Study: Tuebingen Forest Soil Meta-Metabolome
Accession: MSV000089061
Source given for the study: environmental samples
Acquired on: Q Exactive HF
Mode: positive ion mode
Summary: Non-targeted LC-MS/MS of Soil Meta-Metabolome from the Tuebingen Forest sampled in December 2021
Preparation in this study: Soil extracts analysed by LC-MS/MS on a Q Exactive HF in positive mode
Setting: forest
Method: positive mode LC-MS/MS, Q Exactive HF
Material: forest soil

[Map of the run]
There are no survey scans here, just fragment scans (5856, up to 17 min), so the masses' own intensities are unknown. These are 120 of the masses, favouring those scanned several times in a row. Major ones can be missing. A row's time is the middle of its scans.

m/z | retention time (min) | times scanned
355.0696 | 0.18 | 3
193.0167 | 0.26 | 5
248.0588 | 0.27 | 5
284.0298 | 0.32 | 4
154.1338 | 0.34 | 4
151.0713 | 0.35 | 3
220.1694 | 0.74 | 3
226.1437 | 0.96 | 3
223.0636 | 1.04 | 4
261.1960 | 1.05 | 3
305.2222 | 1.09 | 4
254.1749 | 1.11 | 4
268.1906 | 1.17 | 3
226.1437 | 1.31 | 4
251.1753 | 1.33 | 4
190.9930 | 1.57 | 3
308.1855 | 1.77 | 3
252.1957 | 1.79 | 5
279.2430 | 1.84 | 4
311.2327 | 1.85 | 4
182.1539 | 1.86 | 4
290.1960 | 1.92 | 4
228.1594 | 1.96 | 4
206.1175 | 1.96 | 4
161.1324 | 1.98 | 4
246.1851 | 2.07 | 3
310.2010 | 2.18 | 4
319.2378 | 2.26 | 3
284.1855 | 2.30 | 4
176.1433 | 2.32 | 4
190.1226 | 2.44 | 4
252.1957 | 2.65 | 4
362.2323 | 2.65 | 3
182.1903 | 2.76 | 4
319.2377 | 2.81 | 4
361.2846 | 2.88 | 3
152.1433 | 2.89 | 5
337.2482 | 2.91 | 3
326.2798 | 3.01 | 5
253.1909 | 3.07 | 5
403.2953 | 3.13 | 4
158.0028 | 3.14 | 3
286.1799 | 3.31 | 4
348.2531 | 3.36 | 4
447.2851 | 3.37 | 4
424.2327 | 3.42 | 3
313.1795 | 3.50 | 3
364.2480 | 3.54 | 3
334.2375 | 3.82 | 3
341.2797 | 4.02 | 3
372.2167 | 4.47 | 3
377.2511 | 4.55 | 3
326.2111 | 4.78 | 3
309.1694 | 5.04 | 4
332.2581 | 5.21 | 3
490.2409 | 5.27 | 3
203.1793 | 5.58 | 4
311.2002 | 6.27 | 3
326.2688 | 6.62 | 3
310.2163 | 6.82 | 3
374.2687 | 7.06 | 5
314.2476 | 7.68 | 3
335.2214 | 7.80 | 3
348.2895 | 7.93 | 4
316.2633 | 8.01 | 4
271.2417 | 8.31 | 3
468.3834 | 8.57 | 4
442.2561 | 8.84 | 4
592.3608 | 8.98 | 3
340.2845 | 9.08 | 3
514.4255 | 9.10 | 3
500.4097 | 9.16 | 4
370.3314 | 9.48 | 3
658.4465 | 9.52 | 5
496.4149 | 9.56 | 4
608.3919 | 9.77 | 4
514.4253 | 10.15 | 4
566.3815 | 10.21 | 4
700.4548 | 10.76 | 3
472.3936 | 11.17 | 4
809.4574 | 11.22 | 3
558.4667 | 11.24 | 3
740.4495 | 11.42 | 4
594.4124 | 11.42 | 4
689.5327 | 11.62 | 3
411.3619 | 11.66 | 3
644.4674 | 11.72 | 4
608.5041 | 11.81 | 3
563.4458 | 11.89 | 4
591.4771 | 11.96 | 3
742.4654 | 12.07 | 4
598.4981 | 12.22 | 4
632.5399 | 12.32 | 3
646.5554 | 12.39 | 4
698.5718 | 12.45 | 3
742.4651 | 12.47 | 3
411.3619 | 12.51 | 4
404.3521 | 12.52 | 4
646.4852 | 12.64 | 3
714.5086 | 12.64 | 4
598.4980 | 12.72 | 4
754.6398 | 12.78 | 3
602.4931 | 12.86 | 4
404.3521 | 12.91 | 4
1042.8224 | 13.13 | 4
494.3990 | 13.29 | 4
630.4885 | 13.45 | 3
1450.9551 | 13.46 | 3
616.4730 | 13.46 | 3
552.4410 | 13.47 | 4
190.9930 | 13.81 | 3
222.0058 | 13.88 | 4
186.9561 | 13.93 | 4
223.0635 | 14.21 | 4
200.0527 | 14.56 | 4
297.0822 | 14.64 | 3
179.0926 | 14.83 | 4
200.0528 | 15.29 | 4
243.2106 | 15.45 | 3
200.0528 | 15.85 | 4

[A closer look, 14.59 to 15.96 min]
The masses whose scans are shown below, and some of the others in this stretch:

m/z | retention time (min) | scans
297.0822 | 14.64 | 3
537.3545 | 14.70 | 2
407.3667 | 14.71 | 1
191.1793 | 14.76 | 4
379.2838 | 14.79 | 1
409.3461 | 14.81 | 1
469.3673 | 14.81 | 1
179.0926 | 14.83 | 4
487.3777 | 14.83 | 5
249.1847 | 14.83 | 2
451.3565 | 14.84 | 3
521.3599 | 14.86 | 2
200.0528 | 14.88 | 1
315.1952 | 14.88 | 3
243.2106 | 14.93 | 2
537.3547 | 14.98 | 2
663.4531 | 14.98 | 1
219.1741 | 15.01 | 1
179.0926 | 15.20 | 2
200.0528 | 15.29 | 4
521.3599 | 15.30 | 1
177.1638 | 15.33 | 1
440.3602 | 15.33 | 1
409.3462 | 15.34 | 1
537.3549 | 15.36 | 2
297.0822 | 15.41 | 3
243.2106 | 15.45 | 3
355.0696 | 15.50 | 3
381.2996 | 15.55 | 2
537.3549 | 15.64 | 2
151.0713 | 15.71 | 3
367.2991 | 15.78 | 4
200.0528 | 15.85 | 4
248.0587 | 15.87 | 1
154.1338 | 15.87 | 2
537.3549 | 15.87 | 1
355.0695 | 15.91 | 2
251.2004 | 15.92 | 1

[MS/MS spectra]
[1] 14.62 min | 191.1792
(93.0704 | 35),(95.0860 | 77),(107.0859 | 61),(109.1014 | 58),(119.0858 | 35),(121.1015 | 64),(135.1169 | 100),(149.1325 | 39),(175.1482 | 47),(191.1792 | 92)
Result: The ion is C14H23+. (p = 1.00).
Annotated peaks:
191.1792: C14H23+ precursor
175.1482: C13H19+
119.0858: C9H11+
109.1014: C8H13+
107.0859: C8H11+
95.0860: C7H11+
93.0704: C7H9+

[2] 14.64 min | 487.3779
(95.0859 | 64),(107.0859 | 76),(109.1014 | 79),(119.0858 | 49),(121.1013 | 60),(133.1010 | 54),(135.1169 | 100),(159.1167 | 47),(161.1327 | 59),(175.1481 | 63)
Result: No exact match. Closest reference: Panaxatriol, CC1(C)CCCC(C)(C2CCC3(C)C2C(O)CC2C4(C)CCC(O)C(C)(C)C4C(O)CC23C)O1 ([M+H-H2O]+ 459.3833), shifted by +27.9949 (+CO). Ion formula C31H51O4+. Treat the relationship as a lead only.
Annotated peaks:
175.1481: C13H19+
119.0858: C9H11+
109.1014: C8H13+
107.0859: C8H11+
95.0859: C7H11+

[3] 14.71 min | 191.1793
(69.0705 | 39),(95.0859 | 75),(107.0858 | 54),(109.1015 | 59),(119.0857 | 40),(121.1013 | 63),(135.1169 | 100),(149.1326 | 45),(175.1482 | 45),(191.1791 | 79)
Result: The ion is C14H23+. (p = 1.00).
Annotated peaks:
191.1791: C14H23+ precursor
175.1482: C13H19+
119.0857: C9H11+
109.1015: C8H13+
107.0858: C8H11+
95.0859: C7H11+
69.0705: C5H9+

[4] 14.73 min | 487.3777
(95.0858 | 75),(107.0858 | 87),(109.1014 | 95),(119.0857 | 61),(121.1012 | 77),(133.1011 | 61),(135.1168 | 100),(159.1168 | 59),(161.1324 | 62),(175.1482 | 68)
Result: Level 3: related to the [M+H-H2O]+ ion of Panaxatriol, CC1(C)CCCC(C)(C2CCC3(C)C2C(O)CC2C4(C)CCC(O)C(C)(C)C4C(O)CC23C)O1, with +CO (+27.9949 Da). That gives C31H51O4+. The link is tentative.
Annotated peaks:
175.1482: C13H19+
119.0857: C9H11+
109.1014: C8H13+
107.0858: C8H11+
95.0858: C7H11+

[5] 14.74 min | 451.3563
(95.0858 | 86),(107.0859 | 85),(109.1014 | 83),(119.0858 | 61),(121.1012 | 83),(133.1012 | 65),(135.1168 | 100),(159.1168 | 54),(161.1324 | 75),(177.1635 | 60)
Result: The ion is C31H47O2+. (p = 1.00). Class: Prenol lipids.
Annotated peaks:
177.1635: C13H21+
119.0858: C9H11+
109.1014: C8H13+
107.0859: C8H11+
95.0858: C7H11+

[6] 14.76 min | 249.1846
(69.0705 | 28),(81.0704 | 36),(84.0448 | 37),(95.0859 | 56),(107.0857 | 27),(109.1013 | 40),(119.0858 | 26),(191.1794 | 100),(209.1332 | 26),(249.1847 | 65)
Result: The ion is C16H25O2+. (p = 1.00).
Annotated peaks:
249.1847: C16H25O2+ precursor
191.1794: C14H23+
119.0858: C9H11+
109.1013: C8H13+
107.0857: C8H11+
95.0859: C7H11+
81.0704: C6H9+
69.0705: C5H9+

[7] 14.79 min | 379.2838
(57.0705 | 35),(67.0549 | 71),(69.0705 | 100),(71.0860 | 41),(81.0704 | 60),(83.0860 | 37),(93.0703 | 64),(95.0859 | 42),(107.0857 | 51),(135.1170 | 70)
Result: Best ion formula, uncertain: C23H39O4+.
Annotated peaks:
107.0857: C8H11+
95.0859: C7H11+
93.0703: C7H9+
83.0860: C6H11+
81.0704: C6H9+
71.0860: C5H11+
69.0705: C5H9+
67.0549: C5H7+
57.0705: C4H9+

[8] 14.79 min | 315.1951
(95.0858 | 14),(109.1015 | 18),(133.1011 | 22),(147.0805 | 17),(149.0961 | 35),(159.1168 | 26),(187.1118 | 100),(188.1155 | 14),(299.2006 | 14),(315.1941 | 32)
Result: The ion is C20H27O3+. (p = 1.00). Class: Prenol lipids.
Annotated peaks:
315.1941: C20H27O3+ precursor
187.1118: C13H15O+
149.0961: C10H13O+
147.0805: C10H11O+
109.1015: C8H13+
95.0858: C7H11+

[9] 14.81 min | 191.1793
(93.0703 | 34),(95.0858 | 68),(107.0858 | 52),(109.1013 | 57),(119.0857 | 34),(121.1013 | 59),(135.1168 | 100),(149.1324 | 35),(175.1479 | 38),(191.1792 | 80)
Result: The ion is C14H23+. (p = 1.00).
Annotated peaks:
191.1792: C14H23+ precursor
175.1479: C13H19+
119.0857: C9H11+
109.1013: C8H13+
107.0858: C8H11+
95.0858: C7H11+
93.0703: C7H9+

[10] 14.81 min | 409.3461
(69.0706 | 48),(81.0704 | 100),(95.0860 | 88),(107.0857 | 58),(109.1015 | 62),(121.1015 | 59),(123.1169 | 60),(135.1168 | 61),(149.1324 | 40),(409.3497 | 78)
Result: Formula candidates: C29H45O+ 0.86. Assuming C29H45O+: assigned ions: 109.1015 C8H13+, 107.0857 C8H11+, 95.0860 C7H11+, 81.0704 C6H9+, 69.0706 C5H9+.

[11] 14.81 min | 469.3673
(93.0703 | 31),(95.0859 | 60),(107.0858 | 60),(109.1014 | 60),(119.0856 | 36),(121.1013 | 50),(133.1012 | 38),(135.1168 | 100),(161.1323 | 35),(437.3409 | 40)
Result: The ion is C31H49O3+. (p = 1.00).
Annotated peaks:
437.3409: C30H45O2+
119.0856: C9H11+
109.1014: C8H13+
107.0858: C8H11+
95.0859: C7H11+
93.0703: C7H9+

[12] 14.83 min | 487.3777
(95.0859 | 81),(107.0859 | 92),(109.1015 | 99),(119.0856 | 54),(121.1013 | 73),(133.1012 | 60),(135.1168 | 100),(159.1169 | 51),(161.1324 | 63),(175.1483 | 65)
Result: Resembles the [M+H-H2O]+ spectrum of Panaxatriol (CC1(C)CCCC(C)(C2CCC3(C)C2C(O)CC2C4(C)CCC(O)C(C)(C)C4C(O)CC23C)O1, m/z 459.3833); the precursor differs by +CO. That gives C31H51O4+. The scaffold is a hypothesis.
Annotated peaks:
175.1483: C13H19+
119.0856: C9H11+
109.1015: C8H13+
107.0859: C8H11+
95.0859: C7H11+

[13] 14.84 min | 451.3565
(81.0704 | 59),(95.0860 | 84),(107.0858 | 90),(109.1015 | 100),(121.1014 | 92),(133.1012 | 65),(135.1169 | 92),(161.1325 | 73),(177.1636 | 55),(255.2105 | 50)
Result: The ion is C31H47O2+. (p = 1.00). Class: Prenol lipids.
Annotated peaks:
255.2105: C19H27+
177.1636: C13H21+
109.1015: C8H13+
107.0858: C8H11+
95.0860: C7H11+
81.0704: C6H9+

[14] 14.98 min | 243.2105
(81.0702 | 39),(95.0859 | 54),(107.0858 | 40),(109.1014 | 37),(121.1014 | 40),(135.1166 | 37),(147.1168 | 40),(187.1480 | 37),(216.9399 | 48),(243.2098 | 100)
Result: Mass differences fit C4H8 to 187.1480. Small ions: 109.1014 C8H13+, 107.0858 C8H11+, 95.0859 C7H11+, 81.0702 C6H9+.

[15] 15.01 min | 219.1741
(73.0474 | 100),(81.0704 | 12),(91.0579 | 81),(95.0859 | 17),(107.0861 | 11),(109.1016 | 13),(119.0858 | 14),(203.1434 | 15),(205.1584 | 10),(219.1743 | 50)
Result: The ion is C15H23O+. Much of the strong signal is not assigned to this ion.

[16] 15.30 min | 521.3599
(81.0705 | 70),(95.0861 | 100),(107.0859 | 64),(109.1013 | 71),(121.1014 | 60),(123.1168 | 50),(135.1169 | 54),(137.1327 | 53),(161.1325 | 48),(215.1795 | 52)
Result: Small ions: 137.1327 C10H17+, 109.1013 C8H13+, 107.0859 C8H11+, 95.0861 C7H11+.

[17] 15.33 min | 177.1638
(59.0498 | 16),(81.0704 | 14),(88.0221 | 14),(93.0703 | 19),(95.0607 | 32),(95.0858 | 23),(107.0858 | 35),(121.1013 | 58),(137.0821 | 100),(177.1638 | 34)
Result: Best ion formula, uncertain: C13H21+. (p = 0.86).
Annotated peaks:
177.1638: C13H21+ precursor
107.0858: C8H11+
95.0858: C7H11+
93.0703: C7H9+
81.0704: C6H9+

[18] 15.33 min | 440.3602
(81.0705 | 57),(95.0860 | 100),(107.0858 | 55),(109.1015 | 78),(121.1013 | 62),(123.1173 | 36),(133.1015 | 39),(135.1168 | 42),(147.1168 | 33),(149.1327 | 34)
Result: Small ions: 109.1015 C8H13+, 107.0858 C8H11+, 95.0860 C7H11+.

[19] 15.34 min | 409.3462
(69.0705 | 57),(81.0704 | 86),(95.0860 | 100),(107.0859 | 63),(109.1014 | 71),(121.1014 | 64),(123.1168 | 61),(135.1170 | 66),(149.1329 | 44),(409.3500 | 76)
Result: Formula candidates: C29H45O+ 0.86. Assuming C29H45O+: peaks explained: 109.1014 C8H13+, 107.0859 C8H11+, 95.0860 C7H11+, 81.0704 C6H9+, 69.0705 C5H9+.

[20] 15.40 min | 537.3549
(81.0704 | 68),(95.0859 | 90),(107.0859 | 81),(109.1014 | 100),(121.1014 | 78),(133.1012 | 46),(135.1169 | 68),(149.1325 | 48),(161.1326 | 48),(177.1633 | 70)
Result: Best ion formula, uncertain: C32H50NaO5+. This ion alone may not settle the call. (p = 0.90).
Annotated peaks:
177.1633: C13H21+
109.1014: C8H13+
107.0859: C8H11+
95.0859: C7H11+
81.0704: C6H9+

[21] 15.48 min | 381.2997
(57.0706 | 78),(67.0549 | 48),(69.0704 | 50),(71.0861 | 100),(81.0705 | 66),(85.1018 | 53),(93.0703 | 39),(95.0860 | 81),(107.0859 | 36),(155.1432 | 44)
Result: Best ion formula, uncertain: C23H41O4+. (p = 0.76).
Annotated peaks:
155.1432: C10H19O+
107.0859: C8H11+
95.0860: C7H11+
93.0703: C7H9+
85.1018: C6H13+
81.0705: C6H9+
71.0861: C5H11+
69.0704: C5H9+
67.0549: C5H7+
57.0706: C4H9+

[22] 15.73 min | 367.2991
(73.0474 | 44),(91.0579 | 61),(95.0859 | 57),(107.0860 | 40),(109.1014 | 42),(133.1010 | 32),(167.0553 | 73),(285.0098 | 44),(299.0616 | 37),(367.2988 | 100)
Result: Best ion formula, uncertain: C26H39O+. This spectrum alone may not be enough to confirm it. (p = 0.64).
Annotated peaks:
367.2988: C26H39O+ precursor
109.1014: C8H13+
107.0860: C8H11+
95.0859: C7H11+

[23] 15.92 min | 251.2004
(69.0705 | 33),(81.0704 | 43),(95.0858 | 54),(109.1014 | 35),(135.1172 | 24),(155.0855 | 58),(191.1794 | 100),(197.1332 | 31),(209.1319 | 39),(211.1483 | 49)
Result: Likely formula C16H26O2 ([M+H]+, ion C16H27O2+). (p = 0.74).
Annotated peaks:
191.1794: C14H23+
109.1014: C8H13+
95.0858: C7H11+
81.0704: C6H9+
69.0705: C5H9+
Candidates for C16H26O2 [M+H]+, with the chance of each:
Sclareolide, CC1(C)CCCC2(C)C1CCC1(C)OC(=O)CC12: 13%
CC1CCC2C(C)(C)CCCC23OC(=O)CC13C: 7%
CC1CCC2C(C)(C)CCCC23CC(=O)OC13C: 5%
CC1CC2C(C)(C)CCCC2(C)C2CC(=O)OC12: 4%
none of these: 71%

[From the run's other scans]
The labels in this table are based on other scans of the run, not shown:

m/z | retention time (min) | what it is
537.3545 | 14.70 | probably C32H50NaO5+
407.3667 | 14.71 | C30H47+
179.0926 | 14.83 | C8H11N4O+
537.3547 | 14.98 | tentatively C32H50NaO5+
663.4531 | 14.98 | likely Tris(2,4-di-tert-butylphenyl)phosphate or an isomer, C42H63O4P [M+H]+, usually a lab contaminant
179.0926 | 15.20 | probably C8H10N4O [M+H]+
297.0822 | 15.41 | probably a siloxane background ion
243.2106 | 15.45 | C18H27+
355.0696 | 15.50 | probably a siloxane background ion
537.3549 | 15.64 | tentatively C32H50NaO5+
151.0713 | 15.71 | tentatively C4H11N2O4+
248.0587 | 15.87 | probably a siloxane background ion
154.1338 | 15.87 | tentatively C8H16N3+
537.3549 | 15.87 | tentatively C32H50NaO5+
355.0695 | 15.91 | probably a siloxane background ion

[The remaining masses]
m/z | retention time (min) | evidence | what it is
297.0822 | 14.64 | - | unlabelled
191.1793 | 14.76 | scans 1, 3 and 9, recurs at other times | C14H23+ (perhaps background, or a peak's tail)
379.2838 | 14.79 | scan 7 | tentatively C23H39O4+
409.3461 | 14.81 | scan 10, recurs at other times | unlabelled (perhaps background, or a peak's tail)
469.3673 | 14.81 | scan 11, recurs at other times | C31H49O3+ (perhaps background, or a peak's tail)
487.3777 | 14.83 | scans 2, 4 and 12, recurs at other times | C31H51O4+ (perhaps background, or a peak's tail)
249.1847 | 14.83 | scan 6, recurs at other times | C16H25O2+ (perhaps background, or a peak's tail)
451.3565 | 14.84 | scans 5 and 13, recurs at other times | C31H47O2+ (perhaps background, or a peak's tail)
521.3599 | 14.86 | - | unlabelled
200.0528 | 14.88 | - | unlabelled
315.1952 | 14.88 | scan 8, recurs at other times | C20H27O3+ (perhaps background, or a peak's tail)
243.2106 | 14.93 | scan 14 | unlabelled
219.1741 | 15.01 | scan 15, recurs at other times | probably C15H23O+ (the spectrum may be mixed) (perhaps background, or a peak's tail)
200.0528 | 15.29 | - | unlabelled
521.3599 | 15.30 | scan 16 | unlabelled
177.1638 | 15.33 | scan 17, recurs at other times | tentatively C13H21+ (perhaps background, or a peak's tail)
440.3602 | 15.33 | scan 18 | unlabelled
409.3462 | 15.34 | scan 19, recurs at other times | unlabelled (perhaps background, or a peak's tail)
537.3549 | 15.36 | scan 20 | tentatively C32H50NaO5+
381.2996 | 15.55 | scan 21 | tentatively C23H41O4+
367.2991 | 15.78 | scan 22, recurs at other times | tentatively C26H39O+ (perhaps background, or a peak's tail)
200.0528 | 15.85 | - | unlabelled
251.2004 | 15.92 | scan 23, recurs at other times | probably C16H26O2 [M+H]+ (perhaps background, or a peak's tail)